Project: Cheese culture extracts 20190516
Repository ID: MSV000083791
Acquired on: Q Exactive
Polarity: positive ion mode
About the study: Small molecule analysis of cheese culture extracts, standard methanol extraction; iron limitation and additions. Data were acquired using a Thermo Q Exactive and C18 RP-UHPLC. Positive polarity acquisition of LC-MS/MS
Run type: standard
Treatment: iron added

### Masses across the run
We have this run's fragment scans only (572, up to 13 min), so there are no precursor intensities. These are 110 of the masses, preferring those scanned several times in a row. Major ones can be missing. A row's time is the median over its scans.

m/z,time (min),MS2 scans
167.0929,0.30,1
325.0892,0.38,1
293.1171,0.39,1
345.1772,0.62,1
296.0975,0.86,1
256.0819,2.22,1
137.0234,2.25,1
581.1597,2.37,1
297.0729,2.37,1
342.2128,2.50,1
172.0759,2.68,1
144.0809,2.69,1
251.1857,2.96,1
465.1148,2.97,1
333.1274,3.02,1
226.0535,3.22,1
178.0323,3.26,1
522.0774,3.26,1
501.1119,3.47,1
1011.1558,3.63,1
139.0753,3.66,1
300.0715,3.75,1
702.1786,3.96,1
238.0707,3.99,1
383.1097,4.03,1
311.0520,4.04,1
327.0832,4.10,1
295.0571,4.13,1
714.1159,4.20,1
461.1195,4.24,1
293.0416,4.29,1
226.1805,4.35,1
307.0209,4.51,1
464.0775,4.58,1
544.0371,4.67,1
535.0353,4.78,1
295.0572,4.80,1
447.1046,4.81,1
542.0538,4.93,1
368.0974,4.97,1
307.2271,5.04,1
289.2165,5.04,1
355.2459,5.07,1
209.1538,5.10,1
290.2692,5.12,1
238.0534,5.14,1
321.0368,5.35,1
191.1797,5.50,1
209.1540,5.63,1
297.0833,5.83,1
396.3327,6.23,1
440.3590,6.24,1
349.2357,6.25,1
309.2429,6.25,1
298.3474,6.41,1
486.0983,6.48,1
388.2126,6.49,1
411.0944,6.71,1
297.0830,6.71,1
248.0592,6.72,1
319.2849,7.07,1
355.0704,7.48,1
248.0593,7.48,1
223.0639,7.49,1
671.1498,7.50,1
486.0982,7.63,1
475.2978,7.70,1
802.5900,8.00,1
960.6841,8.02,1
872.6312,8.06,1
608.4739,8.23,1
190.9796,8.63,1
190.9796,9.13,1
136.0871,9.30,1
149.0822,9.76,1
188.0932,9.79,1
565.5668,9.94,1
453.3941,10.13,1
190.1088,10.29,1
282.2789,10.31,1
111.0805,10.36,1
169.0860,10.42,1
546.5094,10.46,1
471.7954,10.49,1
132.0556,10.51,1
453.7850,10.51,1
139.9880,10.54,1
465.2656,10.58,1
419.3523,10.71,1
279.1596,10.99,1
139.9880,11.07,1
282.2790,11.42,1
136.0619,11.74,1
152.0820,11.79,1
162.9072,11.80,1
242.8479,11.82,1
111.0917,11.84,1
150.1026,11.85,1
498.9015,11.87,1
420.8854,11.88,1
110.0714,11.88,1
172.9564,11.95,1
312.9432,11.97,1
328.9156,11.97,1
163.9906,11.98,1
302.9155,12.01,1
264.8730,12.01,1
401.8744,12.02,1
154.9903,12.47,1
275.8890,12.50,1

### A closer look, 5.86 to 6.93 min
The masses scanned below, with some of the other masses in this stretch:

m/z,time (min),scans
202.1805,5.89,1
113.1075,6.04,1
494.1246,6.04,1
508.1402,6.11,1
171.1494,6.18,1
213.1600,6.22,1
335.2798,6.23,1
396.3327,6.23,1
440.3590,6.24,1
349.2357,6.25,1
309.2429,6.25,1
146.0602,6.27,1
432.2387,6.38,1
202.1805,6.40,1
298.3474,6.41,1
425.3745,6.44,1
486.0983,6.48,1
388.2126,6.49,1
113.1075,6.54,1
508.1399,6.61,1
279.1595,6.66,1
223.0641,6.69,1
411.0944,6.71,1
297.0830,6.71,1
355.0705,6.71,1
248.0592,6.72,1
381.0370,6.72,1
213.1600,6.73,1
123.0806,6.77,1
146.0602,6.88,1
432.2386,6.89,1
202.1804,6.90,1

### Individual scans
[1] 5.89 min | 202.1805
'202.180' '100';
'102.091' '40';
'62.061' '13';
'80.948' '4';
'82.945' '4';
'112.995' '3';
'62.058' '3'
Ion C11H24NO2+, likely [M+H]+ of C11H23NO2; structure open. Confidence 0.94.
Ranked candidates for C11H23NO2 [M+H]+: 0.37 4-Hydroxy-1-(2-hydroxyethyl)-2,2,6,6-tetramethylpiperidine, CC1(C)CC(O)CC(C)(C)N1CCO | 0.04 1-(2-hydroxyethyl)-2,2,5,5-tetramethylpiperidin-4-ol, CC1(C)CN(CCO)C(C)(C)CC1O | 0.04 1-(2-hydroxyethyl)-2,2,6,6-tetramethylpiperidin-3-ol, CC1(C)CCC(O)C(C)(C)N1CCO | 0.04 2,2-diethyl-1-hydroxy-6,6-dimethylpiperidin-4-ol, CCC1(CC)CC(O)CC(C)(C)N1O | 0.04 1-(2-hydroxyethyl)-2,2,5,6-tetramethylpiperidin-4-ol, CC1C(O)CC(C)(C)N(CCO)C1C | 0.47 something else
Annotated peaks: 62.061 C2H8NO+ loss of C9H16O | 102.091 C5H12NO+ loss of C6H12O | 202.180 C11H24NO2+ precursor

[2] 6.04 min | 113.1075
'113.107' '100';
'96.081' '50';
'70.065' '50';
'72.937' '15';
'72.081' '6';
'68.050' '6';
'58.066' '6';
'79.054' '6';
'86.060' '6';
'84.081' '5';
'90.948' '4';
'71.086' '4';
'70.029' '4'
Ion C6H13N2+, likely [M+H]+ of C6H12N2; structure open. Confidence 0.92.
Annotated peaks: 58.066 C3H8N+ loss of C3H5N | 68.050 C4H6N+ loss of C2H7N | 70.065 C4H8N+ loss of C2H5N | 71.086 C5H11+ loss of CH2N2 | 72.081 C4H10N+ loss of C2H3N | 84.081 C5H10N+ loss of CH3N | 96.081 C6H10N+ loss of NH3 | 113.107 C6H13N2+ precursor

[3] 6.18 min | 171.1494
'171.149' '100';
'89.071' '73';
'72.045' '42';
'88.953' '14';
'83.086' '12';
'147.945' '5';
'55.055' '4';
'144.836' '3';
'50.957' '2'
Ion C9H19N2O+, likely [M+H]+ of C9H18N2O; structure open. Confidence 0.88.
Ranked candidates for C9H18N2O [M+H]+: 0.28 3-Cyclohexyl-1,1-dimethylurea, CN(C)C(=O)NC1CCCCC1 | 0.72 something else
Annotated peaks: 55.055 C4H7+ loss of C5H12N2O | 72.045 C3H6NO+ loss of C6H13N | 83.086 C6H11+ loss of C3H8N2O | 89.071 C3H9N2O+ loss of C6H10 | 171.149 C9H19N2O+ precursor

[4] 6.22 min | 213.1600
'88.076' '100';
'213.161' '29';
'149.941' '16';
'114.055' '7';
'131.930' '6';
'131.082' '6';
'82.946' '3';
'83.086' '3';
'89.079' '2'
Ion C11H21N2O2+, likely [M+H]+ of C11H20N2O2; structure open. Confidence 0.95. Class: Oxazinanes.
Ranked candidates for C11H20N2O2 [M+H]+: 0.24 N-cyclohexylmorpholine-4-carboxamide, O=C(NC1CCCCC1)N1CCOCC1 | 0.76 something else
Annotated peaks: 88.076 C4H10NO+ loss of C7H11NO | 114.055 C5H8NO2+ loss of C6H13N | 131.082 C5H11N2O2+ loss of C6H10 | 213.161 C11H21N2O2+ precursor

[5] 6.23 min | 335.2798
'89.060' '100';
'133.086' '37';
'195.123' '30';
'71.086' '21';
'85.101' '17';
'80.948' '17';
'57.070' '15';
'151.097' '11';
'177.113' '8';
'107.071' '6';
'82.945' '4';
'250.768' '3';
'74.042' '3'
Ion C18H39O5+, likely [M+H]+ of C18H38O5; structure open. Confidence 0.96. Class: Organooxygen compounds.
Ranked candidates for C18H38O5 [M+H]+: 0.44 2-[2-[2-(2-decoxyethoxy)ethoxy]ethoxy]ethanol, CCCCCCCCCCOCCOCCOCCOCCO | 0.04 2-[2-[2-[2-(8-methylnonoxy)ethoxy]ethoxy]ethoxy]ethanol, CC(C)CCCCCCCOCCOCCOCCOCCO | 0.03 2-[2-[2-[2-(3-methylnonoxy)ethoxy]ethoxy]ethoxy]ethanol, CCCCCCC(C)CCOCCOCCOCCOCCO | 0.49 something else
Annotated peaks: 57.070 C4H9+ | 71.086 C5H11+ | 85.101 C6H13+ | 107.071 C4H11O3+ | 151.097 C6H15O4+ loss of C12H24O | 195.123 C8H19O5+ loss of C10H20

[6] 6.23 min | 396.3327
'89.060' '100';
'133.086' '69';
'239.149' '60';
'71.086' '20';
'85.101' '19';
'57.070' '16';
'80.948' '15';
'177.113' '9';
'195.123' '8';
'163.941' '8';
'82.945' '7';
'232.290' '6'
Ion C20H46NO6+, likely [M+NH4]+ of C20H42O6; structure open. Confidence 0.95. Class: Organooxygen compounds.
Ranked candidates for C20H42O6 [M+NH4]+: 0.52 2-[2-[2-[2-(2-decoxyethoxy)ethoxy]ethoxy]ethoxy]ethanol, CCCCCCCCCCOCCOCCOCCOCCOCCO | 0.06 CCCCC(C)CCCCOCCOCCOCCOCCOCCO | 0.05 CCCCCCC(C)CCOCCOCCOCCOCCOCCO | 0.04 CC(C)CCCCCCCOCCOCCOCCOCCOCCO | 0.04 CCCCCC(C)CCCOCCOCCOCCOCCOCCO | 0.29 something else
Annotated peaks: 57.070 C4H9+ | 71.086 C5H11+ | 85.101 C6H13+ | 89.060 C4H9O2+ | 133.086 C6H13O3+ | 177.113 C8H17O4+ | 195.123 C8H19O5+ | 239.149 C10H23O6+ loss of C10H23N

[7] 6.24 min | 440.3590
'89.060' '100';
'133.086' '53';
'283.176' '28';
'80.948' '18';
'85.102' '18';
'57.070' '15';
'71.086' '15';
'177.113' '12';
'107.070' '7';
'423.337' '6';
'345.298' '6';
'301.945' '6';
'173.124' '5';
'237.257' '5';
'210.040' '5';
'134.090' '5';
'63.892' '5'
Ion C22H50NO7+, likely [M+NH4]+ of C22H46O7; structure open. Confidence 0.94. Class: Organooxygen compounds.
Ranked candidates for C22H46O7 [M+NH4]+: 0.45 CCCCCCCCCCOCCOCCOCCOCCOCCOCCO | 0.06 CC(C)CCCCCCCOCCOCCOCCOCCOCCOCCO | 0.49 something else
Annotated peaks: 57.070 C4H9+ | 71.086 C5H11+ | 85.102 C6H13+ | 89.060 C4H9O2+ | 107.070 C4H11O3+ | 133.086 C6H13O3+ | 177.113 C8H17O4+ | 283.176 C12H27O7+ loss of C10H23N

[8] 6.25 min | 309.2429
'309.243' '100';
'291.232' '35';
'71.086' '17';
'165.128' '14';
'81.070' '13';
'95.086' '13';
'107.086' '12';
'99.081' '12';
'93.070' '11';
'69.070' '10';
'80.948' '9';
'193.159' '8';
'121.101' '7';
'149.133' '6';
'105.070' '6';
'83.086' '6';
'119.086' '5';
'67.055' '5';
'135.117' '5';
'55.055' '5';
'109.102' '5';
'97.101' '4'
Level 3: related to FA 18:3;O, with +CH2 (+14.0157 Da). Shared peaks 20, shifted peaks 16. So [M+H]+ of C19H32O3. Reads as one more CH2 (methylated form or homolog). The scaffold is a hypothesis.
Annotated peaks: 55.055 C4H7+ | 67.055 C5H7+ | 69.070 C5H9+ | 71.086 C5H11+ | 81.070 C6H9+ | 83.086 C6H11+ | 93.070 C7H9+ | 95.086 C7H11+ | 97.101 C7H13+ | 99.081 C6H11O+ | 105.070 C8H9+ | 107.086 C8H11+ | 109.102 C8H13+ | 119.086 C9H11+ loss of C10H22O3 | 121.101 C9H13+ loss of C10H20O3 | 135.117 C10H15+ loss of C9H18O3 | 149.133 C11H17+ loss of C8H16O3 | 165.128 C11H17O+ loss of C8H16O2 | 193.159 C13H21O+ loss of C6H12O2 | 291.232 C19H31O2+ loss of H2O | 309.243 C19H33O3+ precursor

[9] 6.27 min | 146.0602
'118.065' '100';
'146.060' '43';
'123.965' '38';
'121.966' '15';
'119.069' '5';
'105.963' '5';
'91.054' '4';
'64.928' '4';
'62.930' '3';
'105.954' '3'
Tentative composition C9H8NO+. May be an in-source fragment. Confidence 0.76.
Annotated peaks: 91.054 C7H7+ loss of C2HNO | 118.065 C8H8N+ loss of CO | 146.060 C9H8NO+ precursor

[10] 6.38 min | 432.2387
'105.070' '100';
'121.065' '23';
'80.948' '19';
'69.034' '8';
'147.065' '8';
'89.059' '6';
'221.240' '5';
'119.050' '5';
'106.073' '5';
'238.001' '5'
Ion C24H34NO6+, likely [M+NH4]+ of C24H30O6; structure open. Confidence 0.72.
Ranked candidates for C24H30O6 [M+NH4]+: 0.11 Cc1ccc(C2OC3COC(c4ccc(C(C)C)cc4)OC3C(C(O)CO)O2)cc1 (in silico) | 0.89 something else
Annotated peaks: 69.034 C4H5O+ | 105.070 C8H9+ | 119.050 C8H7O+ | 121.065 C8H9O+ | 147.065 C6H11O4+

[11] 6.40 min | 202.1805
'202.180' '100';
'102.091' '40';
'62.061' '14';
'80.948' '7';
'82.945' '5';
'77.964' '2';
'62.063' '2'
[M+H]+ of C11H23NO2; a weak lead is 4-Hydroxy-1-(2-hydroxyethyl)-2,2,6,6-tetramethylpiperidine, CC1(C)CC(O)CC(C)(C)N1CCO or something close to it. Confidence 0.51. Class: Piperidines.
Ranked candidates for C11H23NO2 [M+H]+: 0.38 4-Hydroxy-1-(2-hydroxyethyl)-2,2,6,6-tetramethylpiperidine, CC1(C)CC(O)CC(C)(C)N1CCO | 0.04 1-(2-hydroxyethyl)-2,2,5,6-tetramethylpiperidin-4-ol, CC1C(O)CC(C)(C)N(CCO)C1C | 0.04 1-(2-hydroxyethyl)-2,2,5,5-tetramethylpiperidin-4-ol, CC1(C)CN(CCO)C(C)(C)CC1O | 0.54 something else
Annotated peaks: 62.061 C2H8NO+ loss of C9H16O | 102.091 C5H12NO+ loss of C6H12O | 202.180 C11H24NO2+ precursor

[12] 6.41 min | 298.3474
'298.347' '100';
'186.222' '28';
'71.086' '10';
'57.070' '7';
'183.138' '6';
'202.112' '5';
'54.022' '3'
Composition C20H44N+; not identified further. Confidence 1.00. Class: Organonitrogen compounds.
Annotated peaks: 57.070 C4H9+ | 71.086 C5H11+ | 186.222 C12H28N+ loss of C8H16 | 298.347 C20H44N+ precursor

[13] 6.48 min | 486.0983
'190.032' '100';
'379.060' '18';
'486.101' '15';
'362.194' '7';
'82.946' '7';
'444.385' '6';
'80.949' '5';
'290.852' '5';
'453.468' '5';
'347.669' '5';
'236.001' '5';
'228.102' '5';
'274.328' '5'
Tentative composition C23H24N3O3S3+. A better scan would help confirm this. Confidence 0.81.
Annotated peaks: 190.032 C10H8NOS+ | 228.102 C14H14NO2+ | 379.060 C17H19N2O2S3+ loss of C6H5NO | 486.101 C23H24N3O3S3+ precursor

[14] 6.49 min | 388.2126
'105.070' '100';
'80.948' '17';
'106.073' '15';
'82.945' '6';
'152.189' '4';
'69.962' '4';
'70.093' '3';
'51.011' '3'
Tentative composition C22H30NO5+. Confidence 0.60.
Annotated peaks: 105.070 C8H9+

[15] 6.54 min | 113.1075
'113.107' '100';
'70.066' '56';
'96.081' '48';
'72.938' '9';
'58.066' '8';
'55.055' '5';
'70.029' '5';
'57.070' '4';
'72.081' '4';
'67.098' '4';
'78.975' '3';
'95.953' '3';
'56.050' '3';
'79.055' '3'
Ion C6H13N2+, likely [M+H]+ of C6H12N2; structure open. Confidence 0.94.
Annotated peaks: 55.055 C4H7+ loss of C2H6N2 | 56.050 C3H6N+ loss of C3H7N | 57.070 C4H9+ loss of C2H4N2 | 58.066 C3H8N+ loss of C3H5N | 70.066 C4H8N+ loss of C2H5N | 72.081 C4H10N+ loss of C2H3N | 96.081 C6H10N+ loss of NH3 | 113.107 C6H13N2+ precursor

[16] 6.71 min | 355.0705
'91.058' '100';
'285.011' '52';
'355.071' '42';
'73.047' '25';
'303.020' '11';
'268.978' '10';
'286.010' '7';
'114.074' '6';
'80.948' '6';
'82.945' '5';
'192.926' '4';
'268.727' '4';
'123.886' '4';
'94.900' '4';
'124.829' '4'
Reads as siloxane background ion. Confidence 0.95.

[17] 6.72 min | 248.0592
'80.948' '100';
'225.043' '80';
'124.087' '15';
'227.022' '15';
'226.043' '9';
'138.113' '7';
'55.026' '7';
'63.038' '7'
Reads as siloxane background ion. Confidence 0.95.

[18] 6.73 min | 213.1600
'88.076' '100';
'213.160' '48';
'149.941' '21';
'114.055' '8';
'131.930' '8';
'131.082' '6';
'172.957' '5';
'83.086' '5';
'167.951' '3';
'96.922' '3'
[M+H]+ of C11H20N2O2; a weak lead is N-cyclohexylmorpholine-4-carboxamide, O=C(NC1CCCCC1)N1CCOCC1 or something close to it. Confidence 0.51. Class: Oxazinanes.
Ranked candidates for C11H20N2O2 [M+H]+: 0.46 N-cyclohexylmorpholine-4-carboxamide, O=C(NC1CCCCC1)N1CCOCC1 | 0.54 something else
Annotated peaks: 83.086 C6H11+ loss of C5H10N2O2 | 88.076 C4H10NO+ loss of C7H11NO | 114.055 C5H8NO2+ loss of C6H13N | 131.082 C5H11N2O2+ loss of C6H10 | 213.160 C11H21N2O2+ precursor

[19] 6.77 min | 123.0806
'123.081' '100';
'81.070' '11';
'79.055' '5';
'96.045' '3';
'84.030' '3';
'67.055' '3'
Ion C8H11O+, likely [M+H]+ of C8H10O; structure open. Confidence 0.73.
Ranked candidates for C8H10O [M+H]+: 0.25 bicyclo[4.2.0]oct-4-en-7-one, O=C1CC2CCC=CC12 | 0.08 4-methylbicyclo[3.2.0]hept-3-en-6-one, CC1=CCC2CC(=O)C12 | 0.07 1-methylbicyclo[2.2.1]hept-5-en-2-one, CC12C=CC(CC1=O)C2 | 0.60 something else
Annotated peaks: 67.055 C5H7+ loss of C3H4O | 79.055 C6H7+ loss of C2H4O | 81.070 C6H9+ loss of C2H2O | 123.081 C8H11O+ precursor

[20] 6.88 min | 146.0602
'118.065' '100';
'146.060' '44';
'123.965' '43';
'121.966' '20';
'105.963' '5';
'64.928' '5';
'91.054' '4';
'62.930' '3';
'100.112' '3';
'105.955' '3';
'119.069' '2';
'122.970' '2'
Composition C9H8NO+; not identified further. Confidence 1.00.
Annotated peaks: 91.054 C7H7+ loss of C2HNO | 118.065 C8H8N+ loss of CO | 146.060 C9H8NO+ precursor

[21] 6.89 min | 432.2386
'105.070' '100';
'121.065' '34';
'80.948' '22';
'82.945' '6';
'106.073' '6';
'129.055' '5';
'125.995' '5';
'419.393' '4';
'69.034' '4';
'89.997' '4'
Ion C24H34NO6+, likely [M+NH4]+ of C24H30O6; structure open. Confidence 0.96.
Annotated peaks: 69.034 C4H5O+ | 105.070 C8H9+ | 121.065 C8H9O+ | 129.055 C6H9O3+

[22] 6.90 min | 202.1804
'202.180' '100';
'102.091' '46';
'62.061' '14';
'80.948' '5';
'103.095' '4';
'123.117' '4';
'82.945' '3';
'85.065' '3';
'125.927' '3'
[M+H]+ of C11H23NO2; a weak lead is 4-Hydroxy-1-(2-hydroxyethyl)-2,2,6,6-tetramethylpiperidine, CC1(C)CC(O)CC(C)(C)N1CCO or something close to it. Confidence 0.52. Class: Piperidines.
Ranked candidates for C11H23NO2 [M+H]+: 0.38 4-Hydroxy-1-(2-hydroxyethyl)-2,2,6,6-tetramethylpiperidine, CC1(C)CC(O)CC(C)(C)N1CCO | 0.04 1-(2-hydroxyethyl)-2,2,5,6-tetramethylpiperidin-4-ol, CC1C(O)CC(C)(C)N(CCO)C1C | 0.04 1-(2-hydroxyethyl)-2,2,5,5-tetramethylpiperidin-4-ol, CC1(C)CN(CCO)C(C)(C)CC1O | 0.54 something else
Annotated peaks: 62.061 C2H8NO+ loss of C9H16O | 85.065 C5H9O+ loss of C6H15NO | 102.091 C5H12NO+ loss of C6H12O | 123.117 C9H15+ | 202.180 C11H24NO2+ precursor

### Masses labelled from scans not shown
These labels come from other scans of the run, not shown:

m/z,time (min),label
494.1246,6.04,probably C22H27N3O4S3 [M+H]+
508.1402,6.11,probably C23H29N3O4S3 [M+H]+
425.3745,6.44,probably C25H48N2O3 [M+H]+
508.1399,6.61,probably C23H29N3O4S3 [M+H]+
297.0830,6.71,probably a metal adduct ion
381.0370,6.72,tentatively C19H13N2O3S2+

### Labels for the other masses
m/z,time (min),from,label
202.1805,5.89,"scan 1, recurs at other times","probably C11H23NO2 [M+H]+ (perhaps background, or a peak's tail)"
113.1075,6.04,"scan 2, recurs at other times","probably C6H12N2 [M+H]+ (perhaps background, or a peak's tail)"
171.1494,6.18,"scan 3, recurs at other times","probably C9H18N2O [M+H]+ (perhaps background, or a peak's tail)"
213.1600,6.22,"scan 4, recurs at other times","probably C11H20N2O2 [M+H]+ (perhaps background, or a peak's tail)"
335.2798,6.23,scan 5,probably C18H38O5 [M+H]+
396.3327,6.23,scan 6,probably C20H42O6 [M+NH4]+
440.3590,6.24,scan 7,probably C22H46O7 [M+NH4]+
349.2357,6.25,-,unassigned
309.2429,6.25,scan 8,probably C19H32O3 [M+H]+
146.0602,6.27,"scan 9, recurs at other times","tentatively C9H8NO+ (perhaps background, or a peak's tail)"
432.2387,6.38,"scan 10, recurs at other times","probably C24H30O6 [M+NH4]+ (perhaps background, or a peak's tail)"
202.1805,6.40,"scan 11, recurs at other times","tentatively 4-Hydroxy-1-(2-hydroxyethyl)-2,2,6,6-tetramethylpiperidine or an isomer, C11H23NO2 [M+H]+, usually a lab contaminant (perhaps background, or a peak's tail)"
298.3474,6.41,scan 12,C20H44N+
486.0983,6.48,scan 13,tentatively C23H24N3O3S3+
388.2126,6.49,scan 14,tentatively C22H30NO5+
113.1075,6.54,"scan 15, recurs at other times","probably C6H12N2 [M+H]+ (perhaps background, or a peak's tail)"
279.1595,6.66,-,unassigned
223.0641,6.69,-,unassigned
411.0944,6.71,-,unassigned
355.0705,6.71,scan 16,probably a siloxane background ion
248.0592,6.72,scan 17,probably a siloxane background ion
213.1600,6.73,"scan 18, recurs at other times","tentatively N-cyclohexylmorpholine-4-carboxamide or an isomer, C11H20N2O2 [M+H]+, usually a lab contaminant (perhaps background, or a peak's tail)"
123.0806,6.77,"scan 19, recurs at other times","probably C8H10O [M+H]+ (perhaps background, or a peak's tail)"
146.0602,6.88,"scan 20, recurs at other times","C9H8NO+ (perhaps background, or a peak's tail)"
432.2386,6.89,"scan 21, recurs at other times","probably C24H30O6 [M+NH4]+ (perhaps background, or a peak's tail)"
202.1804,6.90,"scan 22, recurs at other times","tentatively 4-Hydroxy-1-(2-hydroxyethyl)-2,2,6,6-tetramethylpiperidine or an isomer, C11H23NO2 [M+H]+, usually a lab contaminant (perhaps background, or a peak's tail)"